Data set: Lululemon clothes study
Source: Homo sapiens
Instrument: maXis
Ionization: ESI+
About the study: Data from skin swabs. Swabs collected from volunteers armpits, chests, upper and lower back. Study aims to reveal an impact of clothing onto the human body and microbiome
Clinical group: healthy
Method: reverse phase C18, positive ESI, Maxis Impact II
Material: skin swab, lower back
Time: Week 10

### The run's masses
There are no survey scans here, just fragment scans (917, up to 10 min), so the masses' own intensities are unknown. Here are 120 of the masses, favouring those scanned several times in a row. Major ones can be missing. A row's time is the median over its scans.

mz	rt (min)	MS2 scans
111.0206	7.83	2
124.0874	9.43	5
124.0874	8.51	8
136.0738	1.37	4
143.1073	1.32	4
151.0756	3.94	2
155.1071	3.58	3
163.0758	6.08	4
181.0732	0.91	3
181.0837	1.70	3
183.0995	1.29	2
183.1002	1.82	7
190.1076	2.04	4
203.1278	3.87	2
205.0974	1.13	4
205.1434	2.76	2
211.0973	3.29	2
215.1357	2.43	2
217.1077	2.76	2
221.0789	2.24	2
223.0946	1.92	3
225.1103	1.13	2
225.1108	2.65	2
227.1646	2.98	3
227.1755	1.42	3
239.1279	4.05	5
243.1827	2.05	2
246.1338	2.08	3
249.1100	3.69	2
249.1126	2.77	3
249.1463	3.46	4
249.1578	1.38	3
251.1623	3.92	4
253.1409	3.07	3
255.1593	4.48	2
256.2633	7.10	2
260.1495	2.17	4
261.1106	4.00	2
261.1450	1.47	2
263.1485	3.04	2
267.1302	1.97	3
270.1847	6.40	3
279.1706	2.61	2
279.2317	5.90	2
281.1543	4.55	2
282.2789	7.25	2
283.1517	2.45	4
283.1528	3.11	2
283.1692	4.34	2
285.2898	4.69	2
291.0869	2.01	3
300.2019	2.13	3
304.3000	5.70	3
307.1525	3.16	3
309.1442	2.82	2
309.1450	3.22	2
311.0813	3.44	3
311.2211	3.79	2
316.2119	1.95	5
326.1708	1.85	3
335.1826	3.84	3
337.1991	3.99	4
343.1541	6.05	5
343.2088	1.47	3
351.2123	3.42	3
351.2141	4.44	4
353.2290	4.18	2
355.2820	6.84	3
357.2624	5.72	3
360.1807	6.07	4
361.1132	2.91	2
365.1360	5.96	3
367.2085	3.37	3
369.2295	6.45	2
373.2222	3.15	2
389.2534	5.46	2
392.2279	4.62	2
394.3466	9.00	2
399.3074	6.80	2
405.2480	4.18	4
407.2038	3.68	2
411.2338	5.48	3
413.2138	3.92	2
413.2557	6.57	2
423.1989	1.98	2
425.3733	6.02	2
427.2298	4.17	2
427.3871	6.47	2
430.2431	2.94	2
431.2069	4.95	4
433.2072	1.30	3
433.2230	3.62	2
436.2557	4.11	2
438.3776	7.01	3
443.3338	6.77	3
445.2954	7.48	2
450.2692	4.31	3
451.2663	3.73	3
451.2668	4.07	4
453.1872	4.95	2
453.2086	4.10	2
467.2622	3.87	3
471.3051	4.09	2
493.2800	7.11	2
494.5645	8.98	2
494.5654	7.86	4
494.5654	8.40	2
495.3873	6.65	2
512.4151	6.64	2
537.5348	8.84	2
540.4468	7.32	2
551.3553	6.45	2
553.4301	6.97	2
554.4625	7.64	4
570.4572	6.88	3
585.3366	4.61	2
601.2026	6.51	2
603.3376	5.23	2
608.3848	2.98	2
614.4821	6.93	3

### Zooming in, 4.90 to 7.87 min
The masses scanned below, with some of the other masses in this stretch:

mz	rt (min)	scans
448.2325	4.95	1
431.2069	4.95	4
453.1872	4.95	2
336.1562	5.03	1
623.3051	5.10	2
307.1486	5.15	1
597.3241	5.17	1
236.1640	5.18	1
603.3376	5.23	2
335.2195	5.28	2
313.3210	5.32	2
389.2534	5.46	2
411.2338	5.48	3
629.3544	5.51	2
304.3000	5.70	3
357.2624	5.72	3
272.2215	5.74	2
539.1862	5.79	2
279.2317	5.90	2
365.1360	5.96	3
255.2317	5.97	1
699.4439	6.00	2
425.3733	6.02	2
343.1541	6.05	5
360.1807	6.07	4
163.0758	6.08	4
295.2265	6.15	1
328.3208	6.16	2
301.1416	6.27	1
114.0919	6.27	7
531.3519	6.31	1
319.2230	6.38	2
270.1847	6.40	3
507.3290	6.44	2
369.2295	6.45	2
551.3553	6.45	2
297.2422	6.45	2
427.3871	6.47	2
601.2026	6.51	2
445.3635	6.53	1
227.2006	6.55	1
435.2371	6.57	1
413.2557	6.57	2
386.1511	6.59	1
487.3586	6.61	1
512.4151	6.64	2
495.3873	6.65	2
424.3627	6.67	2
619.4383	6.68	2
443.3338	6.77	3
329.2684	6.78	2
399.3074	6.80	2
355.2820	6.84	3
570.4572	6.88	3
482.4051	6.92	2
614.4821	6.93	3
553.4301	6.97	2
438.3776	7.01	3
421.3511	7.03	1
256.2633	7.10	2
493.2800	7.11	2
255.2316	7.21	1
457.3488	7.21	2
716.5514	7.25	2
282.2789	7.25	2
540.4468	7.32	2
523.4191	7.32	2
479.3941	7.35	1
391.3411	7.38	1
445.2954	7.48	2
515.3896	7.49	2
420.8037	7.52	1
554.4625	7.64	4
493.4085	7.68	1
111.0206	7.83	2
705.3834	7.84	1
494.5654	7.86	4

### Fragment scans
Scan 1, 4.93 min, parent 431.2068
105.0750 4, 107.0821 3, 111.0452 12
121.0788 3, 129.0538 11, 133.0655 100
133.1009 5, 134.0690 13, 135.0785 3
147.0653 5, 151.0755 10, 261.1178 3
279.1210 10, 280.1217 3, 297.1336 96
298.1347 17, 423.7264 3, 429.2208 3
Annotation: Tentative composition C24H31O7+. Confidence 0.67.
Peaks:
- 297.1336 C15H21O6+ (loss of C9H10O)
- 279.1210 C15H19O5+ (loss of C9H12O2)
- 151.0755 C9H11O2+
- 147.0653 C6H11O4+
- 133.1009 C10H13+
- 133.0655 C9H9O+
- 129.0538 C6H9O3+
- 111.0452 C6H7O2+

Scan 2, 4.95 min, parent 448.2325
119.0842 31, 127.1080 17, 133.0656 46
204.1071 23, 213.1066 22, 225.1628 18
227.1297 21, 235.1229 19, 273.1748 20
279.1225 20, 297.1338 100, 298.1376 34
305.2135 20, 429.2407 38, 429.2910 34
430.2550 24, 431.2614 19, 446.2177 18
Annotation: Tentative composition C24H34NO7+. This ion alone may not settle the call. Confidence 0.71.
Peaks:
- 305.2135 C19H29O3+ (loss of C5H5NO4)
- 297.1338 C15H21O6+ (loss of C9H13NO)
- 279.1225 C15H19O5+ (loss of C9H15NO2)
- 227.1297 C12H19O4+
- 225.1628 C17H21+
- 133.0656 C9H9O+
- 119.0842 C9H11+

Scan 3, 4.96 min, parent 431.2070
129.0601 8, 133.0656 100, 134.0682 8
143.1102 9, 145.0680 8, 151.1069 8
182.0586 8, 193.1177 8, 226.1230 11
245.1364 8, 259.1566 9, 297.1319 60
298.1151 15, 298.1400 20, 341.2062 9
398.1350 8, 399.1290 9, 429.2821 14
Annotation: C24H31O7+; most likely C24H30O7 as [M+H]+. No structure assigned. This scan alone may not settle the call. Confidence 0.90.
Peaks:
- 297.1319 C15H21O6+ (loss of C9H10O)
- 259.1566 C13H23O5+ (loss of C11H8O2)
- 245.1364 C12H21O5+ (loss of C12H10O2)
- 133.0656 C9H9O+

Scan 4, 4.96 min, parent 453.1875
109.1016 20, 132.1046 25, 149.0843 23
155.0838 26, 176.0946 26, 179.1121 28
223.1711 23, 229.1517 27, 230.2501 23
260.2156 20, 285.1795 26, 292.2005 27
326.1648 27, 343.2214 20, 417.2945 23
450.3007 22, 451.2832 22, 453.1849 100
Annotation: Comes out with scan 3, and the two masses fit one molecule, C24H30O7, as [M+H]+ there and [M+Na]+ here. The ion is then C24H30NaO7+.

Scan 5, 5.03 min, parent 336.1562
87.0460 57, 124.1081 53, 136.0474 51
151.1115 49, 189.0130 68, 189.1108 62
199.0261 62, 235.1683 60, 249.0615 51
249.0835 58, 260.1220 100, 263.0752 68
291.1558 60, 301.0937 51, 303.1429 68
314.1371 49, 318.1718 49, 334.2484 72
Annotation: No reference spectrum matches. No confident formula. By mass alone: 87.0460 C4H7O2+.

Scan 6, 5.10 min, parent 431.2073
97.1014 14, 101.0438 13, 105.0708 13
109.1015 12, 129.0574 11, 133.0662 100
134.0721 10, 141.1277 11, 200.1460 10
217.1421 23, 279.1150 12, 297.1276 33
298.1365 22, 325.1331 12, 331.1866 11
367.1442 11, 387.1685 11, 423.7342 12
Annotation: Composition C24H31O7+; not identified further. This scan alone may not settle the call. Confidence 0.92.
Peaks:
- 297.1276 C22H17O+
- 217.1421 C11H21O4+
- 141.1277 C9H17O+
- 133.0662 C9H9O+
- 109.1015 C8H13+
- 105.0708 C8H9+
- 97.1014 C7H13+

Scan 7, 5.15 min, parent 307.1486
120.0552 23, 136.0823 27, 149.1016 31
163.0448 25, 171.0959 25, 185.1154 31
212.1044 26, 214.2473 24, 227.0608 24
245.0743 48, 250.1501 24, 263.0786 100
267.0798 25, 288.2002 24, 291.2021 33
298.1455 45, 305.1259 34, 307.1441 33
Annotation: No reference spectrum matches. No confident formula.

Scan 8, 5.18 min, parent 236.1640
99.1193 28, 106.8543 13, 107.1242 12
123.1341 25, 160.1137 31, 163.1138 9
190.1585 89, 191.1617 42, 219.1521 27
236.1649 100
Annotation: Tentative composition C14H22NO2+.

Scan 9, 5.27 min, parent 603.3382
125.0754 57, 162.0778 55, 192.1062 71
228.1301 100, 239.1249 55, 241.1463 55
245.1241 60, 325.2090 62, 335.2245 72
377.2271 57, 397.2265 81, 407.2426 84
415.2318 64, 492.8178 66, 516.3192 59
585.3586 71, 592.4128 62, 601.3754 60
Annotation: Composition C30H51O12+; not identified further. This scan alone may not settle the call. Some main peaks are unassigned, so the spectrum may be mixed.

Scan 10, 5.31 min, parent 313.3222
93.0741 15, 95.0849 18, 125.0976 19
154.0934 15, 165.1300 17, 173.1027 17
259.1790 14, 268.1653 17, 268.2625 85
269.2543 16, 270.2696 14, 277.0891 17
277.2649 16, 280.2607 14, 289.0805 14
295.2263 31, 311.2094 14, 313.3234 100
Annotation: Tentative composition C19H41N2O+. This scan alone may not settle the call. Some main peaks are unassigned, so the spectrum may be mixed.

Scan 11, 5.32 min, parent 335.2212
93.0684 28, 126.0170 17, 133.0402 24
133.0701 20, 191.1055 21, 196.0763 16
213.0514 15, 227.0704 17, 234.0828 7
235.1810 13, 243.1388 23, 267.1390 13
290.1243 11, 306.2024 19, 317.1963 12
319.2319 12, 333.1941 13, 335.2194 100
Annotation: Tentative composition C18H32NaO4+. This ion alone may not settle the call.

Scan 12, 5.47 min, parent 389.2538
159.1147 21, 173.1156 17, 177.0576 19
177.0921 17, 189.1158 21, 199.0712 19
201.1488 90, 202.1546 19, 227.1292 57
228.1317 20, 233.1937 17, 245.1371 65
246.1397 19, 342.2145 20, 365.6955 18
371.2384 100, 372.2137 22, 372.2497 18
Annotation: Composition C20H37O7+; not identified further. This scan alone may not settle the call.

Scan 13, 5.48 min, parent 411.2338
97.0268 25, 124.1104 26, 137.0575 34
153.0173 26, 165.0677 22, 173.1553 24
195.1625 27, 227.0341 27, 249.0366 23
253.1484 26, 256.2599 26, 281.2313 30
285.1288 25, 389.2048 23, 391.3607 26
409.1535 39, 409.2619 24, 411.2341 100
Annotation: Tentative composition C20H36NaO7+. This ion alone may not settle the call. Some main peaks are unassigned, so the spectrum may be mixed.

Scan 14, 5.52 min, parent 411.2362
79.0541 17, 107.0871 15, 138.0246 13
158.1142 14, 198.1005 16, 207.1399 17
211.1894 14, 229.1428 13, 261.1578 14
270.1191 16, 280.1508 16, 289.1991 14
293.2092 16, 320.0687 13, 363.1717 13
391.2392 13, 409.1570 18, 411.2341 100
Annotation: Composition C20H36NaO7+; not identified further. This ion alone may not settle the call.

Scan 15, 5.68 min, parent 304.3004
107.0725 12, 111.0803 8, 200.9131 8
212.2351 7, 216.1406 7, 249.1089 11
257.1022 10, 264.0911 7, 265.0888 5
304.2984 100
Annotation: Composition C21H38N+; not identified further. This scan alone may not settle the call.

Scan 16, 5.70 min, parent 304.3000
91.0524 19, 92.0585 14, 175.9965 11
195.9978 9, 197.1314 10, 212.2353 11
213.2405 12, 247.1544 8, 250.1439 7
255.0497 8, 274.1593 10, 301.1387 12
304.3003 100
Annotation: Tentative composition C21H38N+.

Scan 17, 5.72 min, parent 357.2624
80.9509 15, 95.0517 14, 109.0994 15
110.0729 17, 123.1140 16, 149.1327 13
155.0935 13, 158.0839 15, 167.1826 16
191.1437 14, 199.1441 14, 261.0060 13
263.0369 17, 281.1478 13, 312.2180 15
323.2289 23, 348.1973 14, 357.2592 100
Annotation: Tentative composition C18H38NaO5+. This ion alone may not settle the call. Some main peaks are unassigned, so the spectrum may be mixed.

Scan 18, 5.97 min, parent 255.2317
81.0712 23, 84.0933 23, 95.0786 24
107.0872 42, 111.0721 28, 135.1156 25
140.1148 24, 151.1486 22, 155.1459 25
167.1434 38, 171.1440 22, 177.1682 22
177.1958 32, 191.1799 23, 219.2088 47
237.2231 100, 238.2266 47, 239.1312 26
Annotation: Composition C16H31O2+; not identified further. Confidence 0.99.
Peaks:
- 237.2231 C16H29O+ (loss of H2O)
- 219.2088 C16H27+ (loss of 2 H2O)
- 191.1799 C14H23+
- 167.1434 C11H19O+ (loss of C5H12O)
- 151.1486 C11H19+ (loss of C5H12O2)
- 135.1156 C10H15+
- 107.0872 C8H11+
- 81.0712 C6H9+ (loss of C10H22O2)

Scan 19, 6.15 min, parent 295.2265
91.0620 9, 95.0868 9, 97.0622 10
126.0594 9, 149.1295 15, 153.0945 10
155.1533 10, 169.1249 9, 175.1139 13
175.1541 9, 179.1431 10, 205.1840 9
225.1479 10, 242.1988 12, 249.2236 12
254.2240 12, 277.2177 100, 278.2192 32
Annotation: Composition C18H31O3+; not identified further. Confidence 0.98.
Peaks:
- 277.2177 C18H29O2+ (loss of H2O)
- 249.2236 C17H29O+ (loss of CH2O2)
- 225.1479 C13H21O3+ (loss of C5H10)
- 179.1431 C12H19O+ (loss of C6H12O2)
- 95.0868 C7H11+

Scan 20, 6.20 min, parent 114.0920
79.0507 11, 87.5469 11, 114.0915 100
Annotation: Composition C6H12NO+; not identified further. This scan alone may not settle the call.

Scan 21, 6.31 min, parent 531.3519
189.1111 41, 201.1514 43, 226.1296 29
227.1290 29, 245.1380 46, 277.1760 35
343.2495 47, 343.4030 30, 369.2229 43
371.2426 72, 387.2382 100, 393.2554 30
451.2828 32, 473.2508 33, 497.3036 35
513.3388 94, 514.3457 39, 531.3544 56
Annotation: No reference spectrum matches. Candidate ion formulas, none certain: C29H47N4O5+ 0.10. Losses from the precursor: H2O to 513.3388.

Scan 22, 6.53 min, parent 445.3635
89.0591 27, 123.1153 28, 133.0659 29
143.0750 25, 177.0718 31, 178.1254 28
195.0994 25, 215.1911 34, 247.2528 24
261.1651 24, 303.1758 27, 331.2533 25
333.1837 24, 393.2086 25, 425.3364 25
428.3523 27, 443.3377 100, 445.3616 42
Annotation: Tentative composition C29H49O3+. This scan alone may not settle the call. Some main peaks are unassigned, so the spectrum may be mixed.

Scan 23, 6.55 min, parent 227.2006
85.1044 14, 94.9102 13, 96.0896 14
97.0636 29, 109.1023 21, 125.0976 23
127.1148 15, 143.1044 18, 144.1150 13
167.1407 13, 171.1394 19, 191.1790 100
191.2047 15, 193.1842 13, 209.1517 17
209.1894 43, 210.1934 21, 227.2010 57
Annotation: Composition C14H27O2+; not identified further. Confidence 0.99.
Possible structures for C14H26O2 [M+H]+ (probability):
- delta-Tetradecalactone, CCCCCCCCCC1CCCC(=O)O1, p=19%
- gamma-Tetradecalactone, CCCCCCCCCCC1CCC(=O)O1, p=4%
- none of these, p=77%
Peaks:
- 227.2010 precursor
- 209.1894 C14H25O+ (loss of H2O)
- 191.1790 C14H23+ (loss of 2 H2O)
- 171.1394 C10H19O2+ (loss of C4H8)
- 125.0976 C8H13O+ (loss of C6H14O)
- 109.1023 C8H13+ (loss of C6H14O2)
- 97.0636 C6H9O+ (loss of C8H18O)

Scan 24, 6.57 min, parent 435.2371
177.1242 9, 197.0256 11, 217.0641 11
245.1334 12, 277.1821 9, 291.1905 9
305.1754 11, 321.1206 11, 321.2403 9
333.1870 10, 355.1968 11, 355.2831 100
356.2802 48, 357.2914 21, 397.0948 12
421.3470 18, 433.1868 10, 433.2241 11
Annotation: Tentative composition C19H40NaO7S+. This scan alone may not settle the call.

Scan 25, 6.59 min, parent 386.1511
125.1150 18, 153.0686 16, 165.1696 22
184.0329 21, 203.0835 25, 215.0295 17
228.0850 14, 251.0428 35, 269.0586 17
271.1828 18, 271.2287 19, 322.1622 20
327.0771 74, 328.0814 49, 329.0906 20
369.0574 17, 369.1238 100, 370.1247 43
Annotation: Tentative composition C21H25NO4P+. This ion alone may not settle the call.

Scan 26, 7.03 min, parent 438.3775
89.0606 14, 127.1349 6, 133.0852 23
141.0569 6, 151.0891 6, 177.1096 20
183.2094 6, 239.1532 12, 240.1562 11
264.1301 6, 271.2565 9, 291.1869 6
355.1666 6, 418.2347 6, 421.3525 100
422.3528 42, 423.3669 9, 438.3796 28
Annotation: Composition C23H52NO6+; not identified further. Confidence 0.99.
Peaks:
- 438.3796 precursor
- 422.3528 C22H48NO6+ (loss of CH4)
- 421.3525 C23H49O6+ (loss of NH3)
- 183.2094 C13H27+

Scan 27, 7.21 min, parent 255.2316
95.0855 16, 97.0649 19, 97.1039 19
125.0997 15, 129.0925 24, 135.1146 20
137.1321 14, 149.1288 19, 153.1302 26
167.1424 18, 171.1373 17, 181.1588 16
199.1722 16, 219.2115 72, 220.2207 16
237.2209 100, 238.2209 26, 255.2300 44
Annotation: Composition C16H31O2+; not identified further. Confidence 1.00.
Peaks:
- 255.2300 precursor
- 237.2209 C16H29O+ (loss of H2O)
- 219.2115 C16H27+ (loss of 2 H2O)
- 181.1588 C12H21O+ (loss of C4H10O)
- 171.1373 C10H19O2+ (loss of C6H12)
- 167.1424 C11H19O+ (loss of C5H12O)
- 137.1321 C10H17+ (loss of C6H14O2)
- 129.0925 C7H13O2+ (loss of C9H18)
- 97.0649 C6H9O+ (loss of C10H22O)
- 95.0855 C7H11+ (loss of C9H20O2)

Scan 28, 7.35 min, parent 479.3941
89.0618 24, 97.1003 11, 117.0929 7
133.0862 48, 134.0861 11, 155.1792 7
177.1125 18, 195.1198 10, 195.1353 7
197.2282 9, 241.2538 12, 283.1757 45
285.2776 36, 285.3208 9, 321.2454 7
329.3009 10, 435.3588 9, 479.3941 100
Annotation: C26H55O7+; most likely C26H54O7 as [M+H]+. No structure assigned. Confidence 0.91.
Possible structures for C26H54O7 [M+H]+ (probability):
- 3,6,9,12,15,18-Hexaoxadotriacontan-1-ol, CCCCCCCCCCCCCCOCCOCCOCCOCCOCCOCCO, p=47%
- none of these, p=53%
Peaks:
- 479.3941 precursor
- 285.2776 C18H37O2+ (loss of C8H18O5)
- 283.1757 C12H27O7+ (loss of C14H28)
- 241.2538 C16H33O+
- 197.2282 C14H29+
- 155.1792 C11H23+
- 117.0929 C6H13O2+
- 97.1003 C7H13+

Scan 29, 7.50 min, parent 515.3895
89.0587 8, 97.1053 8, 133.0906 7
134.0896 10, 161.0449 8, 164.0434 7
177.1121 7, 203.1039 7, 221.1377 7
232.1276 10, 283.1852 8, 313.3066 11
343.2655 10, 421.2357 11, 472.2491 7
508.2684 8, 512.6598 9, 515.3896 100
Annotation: Tentative composition C27H56NaO7+. This ion alone may not settle the call.

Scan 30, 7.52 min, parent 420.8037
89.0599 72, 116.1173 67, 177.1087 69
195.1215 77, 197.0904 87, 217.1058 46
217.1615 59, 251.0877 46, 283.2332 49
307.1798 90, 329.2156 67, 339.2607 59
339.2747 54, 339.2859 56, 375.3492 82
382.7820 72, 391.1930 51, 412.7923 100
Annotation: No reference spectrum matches. No confident formula. By mass alone: 116.1173 C5H14N3+, 89.0599 C4H9O2+.

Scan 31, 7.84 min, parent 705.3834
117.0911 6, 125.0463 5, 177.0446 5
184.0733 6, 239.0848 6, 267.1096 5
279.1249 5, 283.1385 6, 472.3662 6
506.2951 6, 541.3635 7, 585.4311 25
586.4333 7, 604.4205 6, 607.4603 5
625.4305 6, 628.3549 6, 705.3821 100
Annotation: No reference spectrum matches. No confident formula. Losses from the precursor: SO3 to 625.4305.

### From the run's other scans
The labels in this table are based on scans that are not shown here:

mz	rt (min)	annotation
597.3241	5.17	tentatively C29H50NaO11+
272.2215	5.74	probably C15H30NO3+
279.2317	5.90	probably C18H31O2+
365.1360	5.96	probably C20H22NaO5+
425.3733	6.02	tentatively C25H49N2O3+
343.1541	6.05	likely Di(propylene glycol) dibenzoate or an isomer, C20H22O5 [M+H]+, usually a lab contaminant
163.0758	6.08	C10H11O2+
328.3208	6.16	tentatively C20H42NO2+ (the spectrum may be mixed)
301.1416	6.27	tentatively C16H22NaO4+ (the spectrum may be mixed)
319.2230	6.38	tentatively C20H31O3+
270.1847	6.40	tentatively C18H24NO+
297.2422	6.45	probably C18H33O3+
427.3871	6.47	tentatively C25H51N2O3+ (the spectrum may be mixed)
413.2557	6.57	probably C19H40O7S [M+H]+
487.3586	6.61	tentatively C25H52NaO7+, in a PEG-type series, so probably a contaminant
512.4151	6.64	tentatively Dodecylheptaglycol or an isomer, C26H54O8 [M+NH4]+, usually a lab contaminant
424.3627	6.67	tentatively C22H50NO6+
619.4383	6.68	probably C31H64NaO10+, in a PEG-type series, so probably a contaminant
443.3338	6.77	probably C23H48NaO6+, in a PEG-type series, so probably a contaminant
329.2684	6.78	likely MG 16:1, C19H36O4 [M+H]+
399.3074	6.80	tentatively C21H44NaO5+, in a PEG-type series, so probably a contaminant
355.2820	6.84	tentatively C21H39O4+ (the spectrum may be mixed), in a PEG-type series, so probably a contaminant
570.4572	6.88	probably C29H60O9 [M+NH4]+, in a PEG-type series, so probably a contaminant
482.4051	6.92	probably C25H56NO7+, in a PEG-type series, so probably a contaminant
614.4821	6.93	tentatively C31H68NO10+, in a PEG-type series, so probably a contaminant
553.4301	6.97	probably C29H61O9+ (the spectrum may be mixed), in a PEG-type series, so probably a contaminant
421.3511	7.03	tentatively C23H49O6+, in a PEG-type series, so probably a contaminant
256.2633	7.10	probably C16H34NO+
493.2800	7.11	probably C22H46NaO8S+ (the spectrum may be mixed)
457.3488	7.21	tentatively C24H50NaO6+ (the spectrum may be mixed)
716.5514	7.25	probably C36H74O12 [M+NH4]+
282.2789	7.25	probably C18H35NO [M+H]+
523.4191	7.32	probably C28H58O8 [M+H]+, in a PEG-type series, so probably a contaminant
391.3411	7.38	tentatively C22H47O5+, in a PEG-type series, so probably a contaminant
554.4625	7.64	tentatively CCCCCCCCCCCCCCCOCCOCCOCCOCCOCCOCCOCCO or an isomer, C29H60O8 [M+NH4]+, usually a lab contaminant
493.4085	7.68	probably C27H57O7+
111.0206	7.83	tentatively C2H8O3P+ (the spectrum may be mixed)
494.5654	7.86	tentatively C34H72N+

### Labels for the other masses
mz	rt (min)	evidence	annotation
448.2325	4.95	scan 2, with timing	probably [M+NH4]+ of the molecule that gives 431.2069 (C24H30O7)
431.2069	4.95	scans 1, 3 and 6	probably C24H30O7 [M+H]+
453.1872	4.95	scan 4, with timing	probably [M+Na]+ of the molecule that gives 431.2069 (C24H30O7)
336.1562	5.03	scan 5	unlabelled
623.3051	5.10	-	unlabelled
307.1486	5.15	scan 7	unlabelled
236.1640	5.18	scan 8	tentatively C14H22NO2+
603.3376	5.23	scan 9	probably C30H51O12+ (the spectrum may be mixed)
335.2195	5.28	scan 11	tentatively C18H32NaO4+
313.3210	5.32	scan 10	tentatively C19H41N2O+ (the spectrum may be mixed)
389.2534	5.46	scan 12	probably C20H37O7+
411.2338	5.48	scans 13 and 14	tentatively C20H36NaO7+ (the spectrum may be mixed)
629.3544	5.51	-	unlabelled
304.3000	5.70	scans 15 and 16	probably C21H38N+
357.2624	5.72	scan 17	tentatively C18H38NaO5+ (the spectrum may be mixed)
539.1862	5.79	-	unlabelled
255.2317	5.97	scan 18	C16H31O2+
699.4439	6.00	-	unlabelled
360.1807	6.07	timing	probably [M+NH4]+ of the molecule that gives 343.1541 (likely Di(propylene glycol) dibenzoate or an isomer), usually a lab contaminant
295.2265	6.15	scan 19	C18H31O3+
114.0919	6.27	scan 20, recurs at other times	probably C6H12NO+ (perhaps background, or a peak's tail)
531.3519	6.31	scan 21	unlabelled
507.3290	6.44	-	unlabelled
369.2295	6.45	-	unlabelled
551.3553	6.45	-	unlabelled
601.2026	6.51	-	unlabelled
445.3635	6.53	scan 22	tentatively C29H49O3+ (the spectrum may be mixed)
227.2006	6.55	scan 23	C14H27O2+
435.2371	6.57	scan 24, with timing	probably [M+Na]+ of the molecule that gives 413.2557 (C19H40O7S)
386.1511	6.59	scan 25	tentatively C21H25NO4P+
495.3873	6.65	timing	probably [M+H]+ of the molecule that gives 512.4151 (tentatively Dodecylheptaglycol or an isomer), usually a lab contaminant
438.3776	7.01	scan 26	C23H52NO6+, in a PEG-type series, so probably a contaminant
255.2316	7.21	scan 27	C16H31O2+
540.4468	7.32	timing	probably [M+NH4]+ of the molecule that gives 523.4191 (C28H58O8), in a PEG-type series, so probably a contaminant
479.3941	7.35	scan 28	probably C26H54O7 [M+H]+, in a PEG-type series, so probably a contaminant
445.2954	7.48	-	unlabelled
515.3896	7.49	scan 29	tentatively C27H56NaO7+
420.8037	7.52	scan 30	unlabelled
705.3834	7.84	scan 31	unlabelled

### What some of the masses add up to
- At 4.95 min, 3 masses probably come from one molecule, C24H30O7: 431.2069 [M+H]+, 453.1872 [M+Na]+ and 448.2325 [M+NH4]+.
- At 6.05 min, 2 masses probably come from one molecule, likely Di(propylene glycol) dibenzoate or an isomer (C20H22O5), usually a lab contaminant: 343.1541 [M+H]+ and 360.1807 [M+NH4]+.
- At 6.57 min, 2 masses probably come from one molecule, C19H40O7S: 413.2557 [M+H]+ and 435.2371 [M+Na]+.
- At 6.64 min, 2 masses probably come from one molecule, tentatively Dodecylheptaglycol or an isomer (C26H54O8), usually a lab contaminant: 512.4151 [M+NH4]+ and 495.3873 [M+H]+.
- At 7.32 min, 2 masses probably come from one molecule, C28H58O8, in a PEG-type series, so probably a contaminant: 523.4191 [M+H]+ and 540.4468 [M+NH4]+.